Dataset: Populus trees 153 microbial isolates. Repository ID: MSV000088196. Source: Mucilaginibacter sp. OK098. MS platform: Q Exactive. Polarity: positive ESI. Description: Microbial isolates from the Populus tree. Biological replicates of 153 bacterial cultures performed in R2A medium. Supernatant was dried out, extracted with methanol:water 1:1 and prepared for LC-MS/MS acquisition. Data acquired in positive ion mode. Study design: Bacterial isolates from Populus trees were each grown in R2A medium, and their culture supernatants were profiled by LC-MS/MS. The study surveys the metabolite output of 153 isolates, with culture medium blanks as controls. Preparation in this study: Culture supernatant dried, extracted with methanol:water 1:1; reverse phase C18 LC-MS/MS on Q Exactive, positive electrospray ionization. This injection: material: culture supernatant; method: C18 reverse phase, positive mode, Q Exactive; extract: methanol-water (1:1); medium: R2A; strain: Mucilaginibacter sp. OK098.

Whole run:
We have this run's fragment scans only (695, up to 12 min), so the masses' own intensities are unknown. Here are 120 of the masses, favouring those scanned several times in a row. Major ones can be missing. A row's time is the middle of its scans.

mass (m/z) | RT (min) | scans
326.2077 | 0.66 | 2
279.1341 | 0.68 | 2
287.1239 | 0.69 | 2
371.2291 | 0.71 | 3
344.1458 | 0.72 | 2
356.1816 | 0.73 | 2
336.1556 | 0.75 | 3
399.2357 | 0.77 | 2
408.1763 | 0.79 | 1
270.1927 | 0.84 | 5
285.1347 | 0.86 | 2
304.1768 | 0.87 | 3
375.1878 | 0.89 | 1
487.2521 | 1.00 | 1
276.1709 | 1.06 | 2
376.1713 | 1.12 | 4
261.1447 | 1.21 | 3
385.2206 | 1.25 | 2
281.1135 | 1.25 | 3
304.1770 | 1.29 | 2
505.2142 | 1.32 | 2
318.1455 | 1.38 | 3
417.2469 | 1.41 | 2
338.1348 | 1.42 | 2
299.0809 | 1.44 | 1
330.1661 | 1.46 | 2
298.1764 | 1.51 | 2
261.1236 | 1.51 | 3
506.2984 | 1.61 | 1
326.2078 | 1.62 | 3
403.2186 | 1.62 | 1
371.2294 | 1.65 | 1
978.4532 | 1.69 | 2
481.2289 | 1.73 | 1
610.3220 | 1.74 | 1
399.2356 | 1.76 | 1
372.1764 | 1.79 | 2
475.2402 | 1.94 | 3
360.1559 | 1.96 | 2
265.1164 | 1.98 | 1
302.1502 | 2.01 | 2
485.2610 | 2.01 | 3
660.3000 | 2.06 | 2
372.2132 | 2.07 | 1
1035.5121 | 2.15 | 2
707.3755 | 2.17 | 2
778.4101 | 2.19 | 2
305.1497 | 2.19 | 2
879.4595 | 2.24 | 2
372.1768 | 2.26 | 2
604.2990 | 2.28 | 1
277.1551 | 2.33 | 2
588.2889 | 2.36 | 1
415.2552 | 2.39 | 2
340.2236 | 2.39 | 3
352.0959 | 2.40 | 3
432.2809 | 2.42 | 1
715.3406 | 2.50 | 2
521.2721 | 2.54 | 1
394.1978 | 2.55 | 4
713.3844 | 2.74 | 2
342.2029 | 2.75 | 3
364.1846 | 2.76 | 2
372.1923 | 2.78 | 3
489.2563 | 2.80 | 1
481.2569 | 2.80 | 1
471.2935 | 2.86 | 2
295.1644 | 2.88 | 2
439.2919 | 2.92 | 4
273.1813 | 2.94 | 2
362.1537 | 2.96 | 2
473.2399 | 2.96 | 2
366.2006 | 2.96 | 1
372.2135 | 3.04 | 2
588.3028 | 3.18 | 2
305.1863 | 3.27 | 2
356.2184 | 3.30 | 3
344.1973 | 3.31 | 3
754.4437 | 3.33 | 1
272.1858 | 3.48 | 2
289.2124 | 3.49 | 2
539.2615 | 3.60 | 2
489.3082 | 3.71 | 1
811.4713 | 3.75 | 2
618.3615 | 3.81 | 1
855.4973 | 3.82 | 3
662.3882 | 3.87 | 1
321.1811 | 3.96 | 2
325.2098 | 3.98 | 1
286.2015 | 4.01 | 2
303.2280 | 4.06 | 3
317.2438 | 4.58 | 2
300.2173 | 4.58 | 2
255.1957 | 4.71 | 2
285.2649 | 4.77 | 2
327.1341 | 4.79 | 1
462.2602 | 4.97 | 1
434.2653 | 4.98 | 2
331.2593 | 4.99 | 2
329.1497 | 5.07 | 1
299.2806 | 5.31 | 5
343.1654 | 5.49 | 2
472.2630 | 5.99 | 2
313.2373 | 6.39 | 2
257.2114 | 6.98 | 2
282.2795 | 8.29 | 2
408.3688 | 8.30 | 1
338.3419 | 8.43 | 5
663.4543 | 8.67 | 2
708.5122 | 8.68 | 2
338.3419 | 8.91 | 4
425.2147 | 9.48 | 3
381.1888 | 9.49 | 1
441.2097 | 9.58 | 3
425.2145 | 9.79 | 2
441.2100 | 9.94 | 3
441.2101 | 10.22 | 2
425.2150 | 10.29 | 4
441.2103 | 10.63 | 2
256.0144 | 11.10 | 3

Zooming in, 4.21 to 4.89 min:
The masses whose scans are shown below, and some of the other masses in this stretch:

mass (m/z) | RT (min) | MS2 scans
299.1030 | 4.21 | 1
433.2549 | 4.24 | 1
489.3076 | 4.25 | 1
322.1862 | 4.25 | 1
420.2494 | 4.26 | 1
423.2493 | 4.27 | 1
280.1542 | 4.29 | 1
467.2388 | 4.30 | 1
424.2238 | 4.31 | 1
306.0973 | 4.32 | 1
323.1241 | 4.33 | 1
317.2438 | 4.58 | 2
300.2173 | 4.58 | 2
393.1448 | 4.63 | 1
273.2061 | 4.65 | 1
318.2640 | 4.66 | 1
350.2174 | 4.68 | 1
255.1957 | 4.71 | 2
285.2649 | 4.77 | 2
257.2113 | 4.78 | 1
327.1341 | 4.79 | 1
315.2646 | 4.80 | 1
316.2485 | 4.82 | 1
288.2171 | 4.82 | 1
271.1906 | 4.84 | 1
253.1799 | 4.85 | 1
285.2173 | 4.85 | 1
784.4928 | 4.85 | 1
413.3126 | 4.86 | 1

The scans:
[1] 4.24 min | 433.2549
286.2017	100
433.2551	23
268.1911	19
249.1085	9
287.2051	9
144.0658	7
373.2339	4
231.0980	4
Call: C20H37N2O8+; most likely C20H36N2O8 as [M+H]+. No structure assigned. Estimated probability 0.98.
Peak formulas, by exact mass: m/z 144.0658 C6H10NO3+; m/z 231.0980 C9H15N2O5+; m/z 249.1085 C9H17N2O6+ loss of C11H20O2; m/z 268.1911 C15H26NO3+ loss of C5H11NO5; m/z 286.2017 C15H28NO4+ loss of C5H9NO4; m/z 373.2339 C18H33N2O6+ loss of C2H4O2; m/z 433.2551 C20H37N2O8+ precursor
Possible structures for C20H36N2O8 [M+H]+ (probability): CCCCCCCCC(O)CC(=O)NC(C(=O)NC(CCC(=O)O)C(=O)O)C(C)O (in silico): 0.11; CCCCCCCCC(O)CC(=O)NC(CCC(=O)O)C(=O)NC(C(=O)O)C(C)O (in silico): 0.04; other: 0.85

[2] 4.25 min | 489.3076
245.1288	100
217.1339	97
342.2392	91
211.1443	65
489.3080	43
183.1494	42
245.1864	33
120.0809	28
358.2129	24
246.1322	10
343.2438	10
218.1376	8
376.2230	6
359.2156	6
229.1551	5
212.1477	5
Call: C26H41N4O5+; most likely C26H40N4O5 as [M+H]+. No structure assigned. Estimated probability 1.00. Class: Polypeptides.
Peak formulas, by exact mass: m/z 120.0809 C8H10N+; m/z 183.1494 C10H19N2O+; m/z 211.1443 C11H19N2O2+; m/z 217.1339 C13H17N2O+; m/z 229.1551 C11H21N2O3+; m/z 245.1288 C14H17N2O2+; m/z 245.1864 C12H25N2O3+; m/z 342.2392 C17H32N3O4+ loss of C9H9NO; m/z 358.2129 C20H28N3O3+ loss of C6H13NO2; m/z 376.2230 C20H30N3O4+ loss of C6H11NO; m/z 489.3080 C26H41N4O5+ precursor

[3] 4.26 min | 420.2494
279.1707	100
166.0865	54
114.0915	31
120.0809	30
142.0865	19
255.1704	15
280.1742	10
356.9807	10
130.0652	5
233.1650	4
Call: Best ion formula, uncertain: C22H34N3O5+. This ion alone may not settle the call. Estimated probability 0.57.
Peak formulas, by exact mass: m/z 114.0915 C6H12NO+; m/z 120.0809 C8H10N+; m/z 130.0652 C9H8N+; m/z 142.0865 C7H12NO2+; m/z 166.0865 C9H12NO2+; m/z 233.1650 C14H21N2O+ loss of C8H13NO4; m/z 255.1704 C13H23N2O3+ loss of C9H11NO2; m/z 279.1707 C15H23N2O3+ loss of C7H11NO2

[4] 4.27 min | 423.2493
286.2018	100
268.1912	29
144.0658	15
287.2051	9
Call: Formula candidates: C22H35N2O6+, score 0.79. If C22H35N2O6+: fragment formulas: 286.2018 C15H28NO4+, 268.1912 C15H26NO3+, 144.0658 C6H10NO3+. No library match.

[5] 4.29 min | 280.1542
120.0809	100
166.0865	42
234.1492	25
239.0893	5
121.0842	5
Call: Composition C15H22NO4+; not identified further. Estimated probability 1.00. Class: Carboxylic acids and derivatives.
Peak formulas, by exact mass: m/z 120.0809 C8H10N+ loss of C7H12O4; m/z 166.0865 C9H12NO2+ loss of C6H10O2; m/z 234.1492 C14H20NO2+ loss of CH2O2

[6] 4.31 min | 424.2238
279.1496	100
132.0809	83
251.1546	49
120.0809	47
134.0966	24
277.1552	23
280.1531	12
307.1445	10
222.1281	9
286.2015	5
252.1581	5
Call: C24H30N3O4+; most likely C24H29N3O4 as [M+H]+. No structure assigned. Estimated probability 0.85. Class: Carboxylic acids and derivatives.
Peak formulas, by exact mass: m/z 120.0809 C8H10N+; m/z 132.0809 C9H10N+; m/z 134.0966 C9H12N+; m/z 222.1281 C16H16N+; m/z 251.1546 C17H19N2+ loss of C7H11NO4; m/z 277.1552 C15H21N2O3+ loss of C9H9NO; m/z 279.1496 C18H19N2O+ loss of C6H11NO3; m/z 307.1445 C19H19N2O2+ loss of C5H11NO2

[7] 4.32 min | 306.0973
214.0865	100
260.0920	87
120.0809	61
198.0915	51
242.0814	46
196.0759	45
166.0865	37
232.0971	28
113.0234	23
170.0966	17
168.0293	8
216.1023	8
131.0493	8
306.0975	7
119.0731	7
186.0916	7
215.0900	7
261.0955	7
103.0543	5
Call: Composition C15H16NO6+; not identified further. Estimated probability 1.00. Class: Carboxylic acids and derivatives.
Peak formulas, by exact mass: m/z 103.0543 C8H7+; m/z 113.0234 C5H5O3+ loss of C10H11NO3; m/z 120.0809 C8H10N+ loss of C7H6O6; m/z 131.0493 C9H7O+ loss of C6H9NO5; m/z 166.0865 C9H12NO2+ loss of C6H4O4; m/z 168.0293 C7H6NO4+ loss of C8H10O2; m/z 170.0966 C12H12N+ loss of C3H4O6; m/z 186.0916 C12H12NO+ loss of C3H4O5; m/z 196.0759 C13H10NO+ loss of C2H6O5; m/z 198.0915 C13H12NO+ loss of C2H4O5; m/z 214.0865 C13H12NO2+ loss of C2H4O4; m/z 216.1023 C13H14NO2+ loss of C2H2O4; m/z 232.0971 C13H14NO3+ loss of C2H2O3; m/z 242.0814 C14H12NO3+ loss of CH2O2 + H2O; m/z 260.0920 C14H14NO4+ loss of CH2O2; m/z 306.0975 C15H16NO6+ precursor

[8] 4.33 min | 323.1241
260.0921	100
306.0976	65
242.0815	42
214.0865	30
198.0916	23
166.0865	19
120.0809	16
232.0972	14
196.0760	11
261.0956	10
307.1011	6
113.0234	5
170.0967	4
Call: Composition C15H19N2O6+; not identified further. Estimated probability 1.00.
Peak formulas, by exact mass: m/z 113.0234 C5H5O3+; m/z 120.0809 C8H10N+; m/z 166.0865 C9H12NO2+ loss of C6H7NO4; m/z 170.0967 C12H12N+ loss of C3H7NO6; m/z 196.0760 C13H10NO+; m/z 198.0916 C13H12NO+ loss of C2H7NO5; m/z 214.0865 C13H12NO2+ loss of C2H7NO4; m/z 232.0972 C13H14NO3+ loss of C2H5NO3; m/z 242.0815 C14H12NO3+; m/z 260.0921 C14H14NO4+ loss of CH5NO2; m/z 306.0976 C15H16NO6+ loss of NH3

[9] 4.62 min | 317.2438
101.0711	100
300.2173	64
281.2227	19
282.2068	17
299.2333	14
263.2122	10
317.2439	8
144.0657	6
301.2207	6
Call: C16H33N2O4+; most likely C16H32N2O4 as [M+H]+. No structure assigned. Estimated probability 1.00.
Peak formulas, by exact mass: m/z 101.0711 C4H9N2O+; m/z 144.0657 C6H10NO3+ loss of C10H23NO; m/z 263.2122 C16H27N2O+ loss of 3 H2O; m/z 281.2227 C16H29N2O2+ loss of 2 H2O; m/z 282.2068 C16H28NO3+ loss of H2O + NH3; m/z 299.2333 C16H31N2O3+ loss of H2O; m/z 300.2173 C16H30NO4+ loss of NH3; m/z 317.2439 C16H33N2O4+ precursor
Possible structures for C16H32N2O4 [M+H]+ (probability): CCCCCCCCCC(O)CC(=O)NC(CCN)C(=O)O (in silico): 0.17; other: 0.83

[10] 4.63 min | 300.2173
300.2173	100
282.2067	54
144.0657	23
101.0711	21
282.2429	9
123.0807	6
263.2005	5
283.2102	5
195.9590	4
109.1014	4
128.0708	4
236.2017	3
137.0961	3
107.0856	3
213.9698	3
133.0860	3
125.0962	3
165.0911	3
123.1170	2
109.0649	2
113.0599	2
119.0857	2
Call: Comes out with scan 9, and together they fit one molecule, C16H32N2O4, as [M+H]+ there and [M+H-NH3]+ here. That would make the ion C16H30NO4+.
Peak formulas, by exact mass: m/z 107.0856 C8H11+ loss of C8H19NO4; m/z 109.0649 C7H9O+ loss of C9H21NO3; m/z 109.1014 C8H13+ loss of C8H17NO4; m/z 113.0599 C6H9O2+ loss of C10H21NO2; m/z 119.0857 C9H11+; m/z 123.0807 C8H11O+ loss of C8H19NO3; m/z 123.1170 C9H15+ loss of C7H15NO4; m/z 125.0962 C8H13O+ loss of C8H17NO3; m/z 128.0708 C6H10NO2+ loss of C10H20O2; m/z 137.0961 C9H13O+ loss of C7H17NO3; m/z 144.0657 C6H10NO3+ loss of C10H20O; m/z 165.0911 C10H13O2+; m/z 236.2017 C15H26NO+ loss of CH2O2 + H2O; m/z 282.2067 C16H28NO3+ loss of H2O; m/z 300.2173 C16H30NO4+ precursor

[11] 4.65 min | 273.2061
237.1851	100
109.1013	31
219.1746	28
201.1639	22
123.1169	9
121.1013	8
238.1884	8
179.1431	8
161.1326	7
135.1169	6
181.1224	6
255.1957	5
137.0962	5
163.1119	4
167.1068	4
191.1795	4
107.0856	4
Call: C15H29O4+; most likely C15H28O4 as [M+H]+. No structure assigned. Estimated probability 0.94.
Peak formulas, by exact mass: m/z 107.0856 C8H11+; m/z 109.1013 C8H13+ loss of C7H16O4; m/z 121.1013 C9H13+; m/z 123.1169 C9H15+ loss of C6H14O4; m/z 135.1169 C10H15+; m/z 137.0962 C9H13O+; m/z 161.1326 C12H17+; m/z 179.1431 C12H19O+; m/z 191.1795 C14H23+; m/z 201.1639 C15H21+; m/z 219.1746 C15H23O+ loss of 3 H2O; m/z 237.1851 C15H25O2+ loss of 2 H2O; m/z 255.1957 C15H27O3+ loss of H2O

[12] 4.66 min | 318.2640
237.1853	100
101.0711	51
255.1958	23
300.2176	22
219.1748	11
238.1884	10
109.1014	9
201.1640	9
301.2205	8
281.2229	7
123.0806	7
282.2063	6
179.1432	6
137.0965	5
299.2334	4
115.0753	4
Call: Fragments with one fitting formula: 109.1014 C8H13+, 101.0711 C4H9N2O+. No confident formula. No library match.

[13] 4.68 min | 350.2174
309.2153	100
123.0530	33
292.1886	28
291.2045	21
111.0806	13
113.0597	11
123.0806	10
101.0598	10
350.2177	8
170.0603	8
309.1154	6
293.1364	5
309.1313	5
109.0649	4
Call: Formula candidates: C16H32NO7+, score 0.64. The first would be C16H28O7 as [M+NH4]+. If C16H32NO7+: fragments: 170.0603 C11H8NO+, 123.0806 C8H11O+, 113.0597 C6H9O2+, 111.0806 C7H11O+, 109.0649 C7H9O+, 101.0598 C5H9O2+. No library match.

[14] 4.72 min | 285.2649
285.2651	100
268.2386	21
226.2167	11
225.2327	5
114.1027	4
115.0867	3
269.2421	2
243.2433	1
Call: C15H33N4O+; most likely C15H32N4O as [M+H]+. No structure assigned. Estimated probability 0.97. Class: Fatty Acyls.
Peak formulas, by exact mass: m/z 114.1027 C5H12N3+ loss of C10H21NO; m/z 115.0867 C5H11N2O+ loss of C10H22N2; m/z 225.2327 C14H29N2+ loss of CH4N2O; m/z 226.2167 C14H28NO+ loss of CH5N3; m/z 243.2433 C14H31N2O+ loss of CH2N2; m/z 268.2386 C15H30N3O+ loss of NH3; m/z 285.2651 C15H33N4O+ precursor

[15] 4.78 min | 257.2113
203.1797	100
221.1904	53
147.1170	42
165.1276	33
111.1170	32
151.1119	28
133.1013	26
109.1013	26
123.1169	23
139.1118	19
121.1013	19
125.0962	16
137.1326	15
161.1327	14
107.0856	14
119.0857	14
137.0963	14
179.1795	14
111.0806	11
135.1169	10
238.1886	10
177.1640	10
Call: C15H29O3+; most likely C15H28O3 as [M+H]+. No structure assigned. Estimated probability 0.90.
Peak formulas, by exact mass: m/z 107.0856 C8H11+; m/z 109.1013 C8H13+ loss of C7H16O3; m/z 111.0806 C7H11O+ loss of C8H18O2; m/z 111.1170 C8H15+ loss of C7H14O3; m/z 119.0857 C9H11+; m/z 121.1013 C9H13+; m/z 123.1169 C9H15+ loss of C6H14O3; m/z 125.0962 C8H13O+ loss of C7H16O2; m/z 133.1013 C10H13+; m/z 135.1169 C10H15+; m/z 137.0963 C9H13O+; m/z 137.1326 C10H17+ loss of C5H12O3; m/z 139.1118 C9H15O+ loss of C6H14O2; m/z 161.1327 C12H17+; m/z 177.1640 C13H21+; m/z 179.1795 C13H23+ loss of C2H6O3; m/z 203.1797 C15H23+ loss of 3 H2O; m/z 221.1904 C15H25O+ loss of 2 H2O

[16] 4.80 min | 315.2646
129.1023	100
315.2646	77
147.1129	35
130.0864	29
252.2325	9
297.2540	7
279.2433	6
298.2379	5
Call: C17H35N2O3+; most likely C17H34N2O3 as [M+H]+. No structure assigned. Estimated probability 0.98. Class: Carboxylic acids and derivatives.
Peak formulas, by exact mass: m/z 129.1023 C6H13N2O+ loss of C11H22O2; m/z 130.0864 C6H12NO2+ loss of C11H23NO; m/z 147.1129 C6H15N2O2+ loss of C11H20O; m/z 252.2325 C16H30NO+ loss of CH5NO2; m/z 279.2433 C17H31N2O+ loss of 2 H2O; m/z 297.2540 C17H33N2O2+ loss of H2O; m/z 298.2379 C17H32NO3+ loss of NH3; m/z 315.2646 C17H35N2O3+ precursor

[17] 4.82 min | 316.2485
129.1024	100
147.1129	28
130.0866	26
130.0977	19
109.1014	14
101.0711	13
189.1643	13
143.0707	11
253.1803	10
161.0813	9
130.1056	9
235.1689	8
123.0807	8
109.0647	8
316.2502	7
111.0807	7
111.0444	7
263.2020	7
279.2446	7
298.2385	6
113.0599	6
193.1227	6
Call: Composition C17H34NO4+; not identified further.

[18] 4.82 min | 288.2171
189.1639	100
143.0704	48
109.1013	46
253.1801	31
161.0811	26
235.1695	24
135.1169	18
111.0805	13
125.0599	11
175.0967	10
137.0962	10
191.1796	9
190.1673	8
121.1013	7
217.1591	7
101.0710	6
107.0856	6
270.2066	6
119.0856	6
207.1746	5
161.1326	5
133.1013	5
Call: Composition C15H30NO4+; not identified further. Estimated probability 1.00.
Peak formulas, by exact mass: m/z 107.0856 C8H11+; m/z 109.1013 C8H13+ loss of C7H17NO4; m/z 111.0805 C7H11O+ loss of C8H19NO3; m/z 119.0856 C9H11+; m/z 121.1013 C9H13+; m/z 125.0599 C7H9O2+; m/z 133.1013 C10H13+; m/z 135.1169 C10H15+; m/z 137.0962 C9H13O+; m/z 143.0704 C7H11O3+ loss of C8H19NO; m/z 161.0811 C7H13O4+ loss of C8H17N; m/z 161.1326 C12H17+; m/z 175.0967 C8H15O4+ loss of C7H15N; m/z 189.1639 C14H21+; m/z 191.1796 C14H23+; m/z 207.1746 C14H23O+; m/z 217.1591 C15H21O+; m/z 235.1695 C15H23O2+ loss of 2 H2O + NH3; m/z 253.1801 C15H25O3+ loss of H2O + NH3; m/z 270.2066 C15H28NO3+ loss of H2O

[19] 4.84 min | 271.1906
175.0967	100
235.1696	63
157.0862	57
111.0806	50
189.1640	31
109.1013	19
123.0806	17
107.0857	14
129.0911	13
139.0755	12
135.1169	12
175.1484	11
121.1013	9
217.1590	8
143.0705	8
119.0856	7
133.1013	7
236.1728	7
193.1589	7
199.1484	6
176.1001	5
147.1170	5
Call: C15H27O4+; most likely C15H26O4 as [M+H]+. No structure assigned. Estimated probability 0.91.
Peak formulas, by exact mass: m/z 107.0857 C8H11+ loss of C7H16O4; m/z 109.1013 C8H13+ loss of C7H14O4; m/z 111.0806 C7H11O+ loss of C8H16O3; m/z 119.0856 C9H11+; m/z 121.1013 C9H13+ loss of C6H14O4; m/z 123.0806 C8H11O+ loss of C7H16O3; m/z 129.0911 C7H13O2+ loss of C8H14O2; m/z 133.1013 C10H13+; m/z 135.1169 C10H15+ loss of C5H12O4; m/z 139.0755 C8H11O2+ loss of C7H16O2; m/z 143.0705 C7H11O3+ loss of C8H16O; m/z 147.1170 C11H15+; m/z 157.0862 C8H13O3+ loss of C7H14O; m/z 175.0967 C8H15O4+ loss of C7H12; m/z 175.1484 C13H19+; m/z 189.1640 C14H21+; m/z 193.1589 C13H21O+ loss of C2H6O3; m/z 199.1484 C15H19+; m/z 217.1590 C15H21O+ loss of 3 H2O; m/z 235.1696 C15H23O2+ loss of 2 H2O

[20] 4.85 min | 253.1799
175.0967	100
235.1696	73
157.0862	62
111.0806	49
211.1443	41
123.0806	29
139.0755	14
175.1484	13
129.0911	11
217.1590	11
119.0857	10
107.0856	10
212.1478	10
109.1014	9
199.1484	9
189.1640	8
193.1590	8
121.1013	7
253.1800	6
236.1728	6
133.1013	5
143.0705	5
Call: Appears at about the same time as scan 19, and together they fit one molecule, C15H26O4, as [M+H]+ there and [M+H-H2O]+ here. The ion is then C15H25O3+.
Peak formulas, by exact mass: m/z 107.0856 C8H11+ loss of C7H14O3; m/z 109.1014 C8H13+ loss of C7H12O3; m/z 111.0806 C7H11O+ loss of C8H14O2; m/z 119.0857 C9H11+ loss of C6H14O3; m/z 121.1013 C9H13+ loss of C6H12O3; m/z 123.0806 C8H11O+ loss of C7H14O2; m/z 129.0911 C7H13O2+ loss of C8H12O; m/z 133.1013 C10H13+ loss of C5H12O3; m/z 139.0755 C8H11O2+ loss of C7H14O; m/z 143.0705 C7H11O3+ loss of C8H14; m/z 157.0862 C8H13O3+ loss of C7H12; m/z 175.1484 C13H19+ loss of C2H6O3; m/z 189.1640 C14H21+ loss of CH2O2 + H2O; m/z 193.1590 C13H21O+ loss of C2H4O2; m/z 199.1484 C15H19+ loss of 3 H2O; m/z 217.1590 C15H21O+ loss of 2 H2O; m/z 235.1696 C15H23O2+ loss of H2O; m/z 253.1800 C15H25O3+ precursor

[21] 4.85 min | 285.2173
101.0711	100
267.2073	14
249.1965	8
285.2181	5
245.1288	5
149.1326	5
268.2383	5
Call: C15H29N2O3+; most likely C15H28N2O3 as [M+H]+. No structure assigned. Estimated probability 0.76.
Peak formulas, by exact mass: m/z 101.0711 C4H9N2O+ loss of C11H20O2; m/z 149.1326 C11H17+ loss of C4H12N2O3; m/z 249.1965 C15H25N2O+ loss of 2 H2O; m/z 267.2073 C15H27N2O2+ loss of H2O; m/z 285.2181 C15H29N2O3+ precursor

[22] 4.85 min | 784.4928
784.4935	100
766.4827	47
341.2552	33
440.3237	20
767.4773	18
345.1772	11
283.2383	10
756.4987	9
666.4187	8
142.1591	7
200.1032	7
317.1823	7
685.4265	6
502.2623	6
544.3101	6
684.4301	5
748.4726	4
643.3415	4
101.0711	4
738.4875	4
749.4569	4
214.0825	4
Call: Precursor loses H2O to 766.4827, CO to 756.4987. Fragments with one fitting formula: 142.1591 C9H20N+, 101.0711 C4H9N2O+. No confident formula. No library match.

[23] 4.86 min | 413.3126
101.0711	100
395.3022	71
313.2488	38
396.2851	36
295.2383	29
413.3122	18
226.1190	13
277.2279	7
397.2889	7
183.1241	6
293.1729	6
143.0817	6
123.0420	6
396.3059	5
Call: Composition C21H41N4O4+; not identified further. Estimated probability 0.98. Class: Polypeptides.
Peak formulas, by exact mass: m/z 101.0711 C4H9N2O+; m/z 143.0817 C6H11N2O2+; m/z 183.1241 C8H15N4O+; m/z 226.1190 C10H16N3O3+ loss of C11H25NO; m/z 277.2279 C17H29N2O+ loss of C4H12N2O3; m/z 295.2383 C17H31N2O2+ loss of C4H10N2O2; m/z 313.2488 C17H33N2O3+ loss of C4H8N2O; m/z 395.3022 C21H39N4O3+ loss of H2O; m/z 396.2851 C21H38N3O4+ loss of NH3; m/z 413.3122 C21H41N4O4+ precursor

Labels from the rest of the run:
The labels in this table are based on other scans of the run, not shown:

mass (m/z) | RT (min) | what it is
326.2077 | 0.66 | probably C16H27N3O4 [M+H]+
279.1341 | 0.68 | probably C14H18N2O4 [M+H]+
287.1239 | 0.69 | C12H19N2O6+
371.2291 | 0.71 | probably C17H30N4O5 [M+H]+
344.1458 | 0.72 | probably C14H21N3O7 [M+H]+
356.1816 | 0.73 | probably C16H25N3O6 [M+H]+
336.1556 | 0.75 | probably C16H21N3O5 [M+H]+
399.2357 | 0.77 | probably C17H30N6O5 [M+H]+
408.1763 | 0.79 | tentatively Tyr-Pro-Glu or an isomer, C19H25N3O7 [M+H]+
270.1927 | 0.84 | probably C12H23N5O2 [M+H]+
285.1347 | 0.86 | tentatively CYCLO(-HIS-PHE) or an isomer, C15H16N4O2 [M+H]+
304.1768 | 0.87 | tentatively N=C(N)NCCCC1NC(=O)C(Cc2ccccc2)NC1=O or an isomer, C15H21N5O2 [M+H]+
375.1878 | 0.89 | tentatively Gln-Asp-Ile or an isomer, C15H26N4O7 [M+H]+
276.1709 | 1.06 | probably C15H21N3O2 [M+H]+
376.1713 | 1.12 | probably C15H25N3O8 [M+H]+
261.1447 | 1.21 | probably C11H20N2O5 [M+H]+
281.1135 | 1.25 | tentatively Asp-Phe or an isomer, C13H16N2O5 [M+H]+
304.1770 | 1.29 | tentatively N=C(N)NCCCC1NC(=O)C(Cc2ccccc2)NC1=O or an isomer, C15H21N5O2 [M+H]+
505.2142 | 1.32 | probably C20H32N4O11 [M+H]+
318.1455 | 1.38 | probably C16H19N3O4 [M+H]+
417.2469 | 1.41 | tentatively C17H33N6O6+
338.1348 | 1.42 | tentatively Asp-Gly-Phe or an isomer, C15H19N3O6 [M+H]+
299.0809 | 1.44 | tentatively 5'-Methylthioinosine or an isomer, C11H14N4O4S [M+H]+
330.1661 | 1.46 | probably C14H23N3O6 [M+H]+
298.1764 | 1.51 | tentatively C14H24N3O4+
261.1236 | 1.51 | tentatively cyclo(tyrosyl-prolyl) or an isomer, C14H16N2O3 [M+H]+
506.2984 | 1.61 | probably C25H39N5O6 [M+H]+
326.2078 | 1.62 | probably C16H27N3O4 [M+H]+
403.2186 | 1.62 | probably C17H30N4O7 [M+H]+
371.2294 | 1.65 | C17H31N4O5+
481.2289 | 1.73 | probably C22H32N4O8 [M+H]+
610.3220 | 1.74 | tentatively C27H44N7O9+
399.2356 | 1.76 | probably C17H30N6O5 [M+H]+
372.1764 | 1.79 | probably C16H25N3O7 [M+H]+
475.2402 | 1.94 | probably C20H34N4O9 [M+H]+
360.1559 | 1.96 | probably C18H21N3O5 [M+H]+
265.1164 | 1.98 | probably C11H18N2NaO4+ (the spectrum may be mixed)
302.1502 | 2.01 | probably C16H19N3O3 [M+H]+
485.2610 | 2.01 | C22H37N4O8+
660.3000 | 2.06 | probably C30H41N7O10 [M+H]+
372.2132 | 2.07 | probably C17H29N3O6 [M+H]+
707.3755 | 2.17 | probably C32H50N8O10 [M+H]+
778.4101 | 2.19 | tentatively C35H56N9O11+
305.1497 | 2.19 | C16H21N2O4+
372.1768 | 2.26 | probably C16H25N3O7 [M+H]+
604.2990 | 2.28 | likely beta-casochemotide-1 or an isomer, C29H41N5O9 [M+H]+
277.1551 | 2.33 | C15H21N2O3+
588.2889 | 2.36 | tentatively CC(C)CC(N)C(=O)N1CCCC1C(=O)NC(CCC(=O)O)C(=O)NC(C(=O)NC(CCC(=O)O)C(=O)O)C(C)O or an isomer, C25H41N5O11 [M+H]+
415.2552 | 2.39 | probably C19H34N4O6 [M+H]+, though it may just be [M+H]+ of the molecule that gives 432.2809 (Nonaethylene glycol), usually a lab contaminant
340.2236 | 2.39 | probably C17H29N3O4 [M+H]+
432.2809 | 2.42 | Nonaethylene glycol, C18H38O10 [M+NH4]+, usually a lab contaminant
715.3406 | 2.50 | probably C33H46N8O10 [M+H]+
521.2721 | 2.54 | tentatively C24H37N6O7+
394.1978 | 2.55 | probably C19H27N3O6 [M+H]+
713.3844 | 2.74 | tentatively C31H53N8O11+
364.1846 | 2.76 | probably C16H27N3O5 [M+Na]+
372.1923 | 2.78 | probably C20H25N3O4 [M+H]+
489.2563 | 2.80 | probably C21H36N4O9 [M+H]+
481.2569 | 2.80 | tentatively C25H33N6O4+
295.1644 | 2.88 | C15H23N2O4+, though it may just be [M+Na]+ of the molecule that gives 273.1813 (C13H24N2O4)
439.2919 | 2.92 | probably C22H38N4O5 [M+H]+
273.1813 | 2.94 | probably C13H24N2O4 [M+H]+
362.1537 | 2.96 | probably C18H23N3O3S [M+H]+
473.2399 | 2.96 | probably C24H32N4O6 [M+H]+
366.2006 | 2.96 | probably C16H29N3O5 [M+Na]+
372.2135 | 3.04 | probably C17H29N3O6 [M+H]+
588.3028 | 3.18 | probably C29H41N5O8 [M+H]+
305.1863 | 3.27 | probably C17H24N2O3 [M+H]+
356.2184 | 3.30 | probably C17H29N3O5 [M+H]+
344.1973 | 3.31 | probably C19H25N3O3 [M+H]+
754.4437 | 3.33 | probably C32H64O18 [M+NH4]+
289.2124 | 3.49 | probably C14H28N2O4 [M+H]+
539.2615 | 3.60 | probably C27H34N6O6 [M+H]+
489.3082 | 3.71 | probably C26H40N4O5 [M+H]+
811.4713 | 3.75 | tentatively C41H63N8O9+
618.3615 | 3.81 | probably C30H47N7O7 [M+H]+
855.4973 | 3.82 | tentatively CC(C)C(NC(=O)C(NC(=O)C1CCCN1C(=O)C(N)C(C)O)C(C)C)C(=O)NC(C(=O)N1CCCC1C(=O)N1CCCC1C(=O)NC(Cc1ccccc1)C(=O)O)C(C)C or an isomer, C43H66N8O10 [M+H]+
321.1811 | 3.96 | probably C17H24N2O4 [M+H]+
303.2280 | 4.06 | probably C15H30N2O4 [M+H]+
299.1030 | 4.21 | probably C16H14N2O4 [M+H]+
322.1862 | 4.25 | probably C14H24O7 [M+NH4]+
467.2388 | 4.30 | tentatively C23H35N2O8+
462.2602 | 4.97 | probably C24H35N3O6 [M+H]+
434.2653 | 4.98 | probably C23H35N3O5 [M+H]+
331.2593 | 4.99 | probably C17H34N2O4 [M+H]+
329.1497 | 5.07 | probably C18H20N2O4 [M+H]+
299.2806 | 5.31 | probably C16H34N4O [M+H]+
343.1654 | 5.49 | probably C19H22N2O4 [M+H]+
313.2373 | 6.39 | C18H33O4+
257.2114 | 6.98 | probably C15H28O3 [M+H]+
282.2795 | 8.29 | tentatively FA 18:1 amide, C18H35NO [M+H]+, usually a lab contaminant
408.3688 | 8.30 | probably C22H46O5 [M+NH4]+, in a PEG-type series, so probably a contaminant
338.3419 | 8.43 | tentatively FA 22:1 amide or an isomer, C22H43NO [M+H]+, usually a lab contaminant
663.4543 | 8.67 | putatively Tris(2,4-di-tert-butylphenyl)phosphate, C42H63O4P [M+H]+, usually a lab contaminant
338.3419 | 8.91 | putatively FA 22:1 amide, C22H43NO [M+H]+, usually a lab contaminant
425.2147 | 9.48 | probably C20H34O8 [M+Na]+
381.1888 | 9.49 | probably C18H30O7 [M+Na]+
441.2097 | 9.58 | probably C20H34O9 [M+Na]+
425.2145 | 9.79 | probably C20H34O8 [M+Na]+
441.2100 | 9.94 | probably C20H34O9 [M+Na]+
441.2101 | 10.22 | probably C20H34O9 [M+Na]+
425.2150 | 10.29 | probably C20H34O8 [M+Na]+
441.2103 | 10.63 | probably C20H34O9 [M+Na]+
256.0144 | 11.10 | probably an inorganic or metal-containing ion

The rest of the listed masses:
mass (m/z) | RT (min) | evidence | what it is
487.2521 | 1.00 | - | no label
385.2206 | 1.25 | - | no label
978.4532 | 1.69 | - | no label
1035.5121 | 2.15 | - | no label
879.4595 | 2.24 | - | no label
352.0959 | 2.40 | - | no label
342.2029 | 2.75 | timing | probably [M+H]+ of the molecule that gives 364.1846 (C16H27N3O5)
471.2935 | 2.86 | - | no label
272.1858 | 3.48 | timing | probably [M+H-NH3]+ of the molecule that gives 289.2124 (C14H28N2O4)
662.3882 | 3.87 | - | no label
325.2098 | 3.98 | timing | probably [M+Na]+ of the molecule that gives 303.2280 (C15H30N2O4)
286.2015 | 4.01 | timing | probably [M+H-NH3]+ of the molecule that gives 303.2280 (C15H30N2O4)
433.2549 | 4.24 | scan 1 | probably C20H36N2O8 [M+H]+
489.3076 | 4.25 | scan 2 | probably C26H40N4O5 [M+H]+
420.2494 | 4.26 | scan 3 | tentatively C22H34N3O5+
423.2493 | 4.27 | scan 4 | no label
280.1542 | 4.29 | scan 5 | C15H22NO4+
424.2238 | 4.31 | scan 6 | probably C24H29N3O4 [M+H]+
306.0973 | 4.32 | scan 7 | C15H16NO6+
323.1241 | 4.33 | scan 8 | C15H19N2O6+
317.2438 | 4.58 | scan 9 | probably C16H32N2O4 [M+H]+
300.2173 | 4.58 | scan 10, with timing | probably [M+H-NH3]+ of the molecule that gives 317.2438 (C16H32N2O4)
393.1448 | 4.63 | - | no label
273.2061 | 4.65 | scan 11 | probably C15H28O4 [M+H]+
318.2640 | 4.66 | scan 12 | no label
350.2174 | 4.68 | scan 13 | no label
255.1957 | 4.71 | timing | probably [M+H-H2O]+ of the molecule that gives 273.2061 (C15H28O4)
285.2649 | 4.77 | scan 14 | probably C15H32N4O [M+H]+
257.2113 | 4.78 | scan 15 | probably C15H28O3 [M+H]+
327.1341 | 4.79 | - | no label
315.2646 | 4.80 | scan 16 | probably C17H34N2O3 [M+H]+
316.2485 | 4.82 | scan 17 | probably C17H34NO4+
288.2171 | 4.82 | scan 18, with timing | probably [M+NH4]+ of the molecule that gives 271.1906 (C15H26O4)
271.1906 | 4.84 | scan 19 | probably C15H26O4 [M+H]+
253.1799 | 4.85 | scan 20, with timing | probably [M+H-H2O]+ of the molecule that gives 271.1906 (C15H26O4)
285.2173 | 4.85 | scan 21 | probably C15H28N2O3 [M+H]+
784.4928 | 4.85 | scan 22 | no label
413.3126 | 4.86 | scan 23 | C21H41N4O4+
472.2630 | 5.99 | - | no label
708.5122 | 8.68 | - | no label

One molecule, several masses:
- At 2.76 min, 2 masses probably come from one molecule, C16H27N3O5: 364.1846 [M+Na]+ and 342.2029 [M+H]+.
- At 3.49 min, 2 masses probably come from one molecule, C14H28N2O4: 289.2124 [M+H]+ and 272.1858 [M+H-NH3]+.
- At 4.06 min, 3 masses probably come from one molecule, C15H30N2O4: 303.2280 [M+H]+, 325.2098 [M+Na]+ and 286.2015 [M+H-NH3]+.
- At 4.58 min, 2 masses probably come from one molecule, C16H32N2O4: 317.2438 [M+H]+ and 300.2173 [M+H-NH3]+.
- At 4.65 min, 2 masses probably come from one molecule, C15H28O4: 273.2061 [M+H]+ and 255.1957 [M+H-H2O]+.
- At 4.84 min, 3 masses probably come from one molecule, C15H26O4: 271.1906 [M+H]+, 288.2171 [M+NH4]+ and 253.1799 [M+H-H2O]+.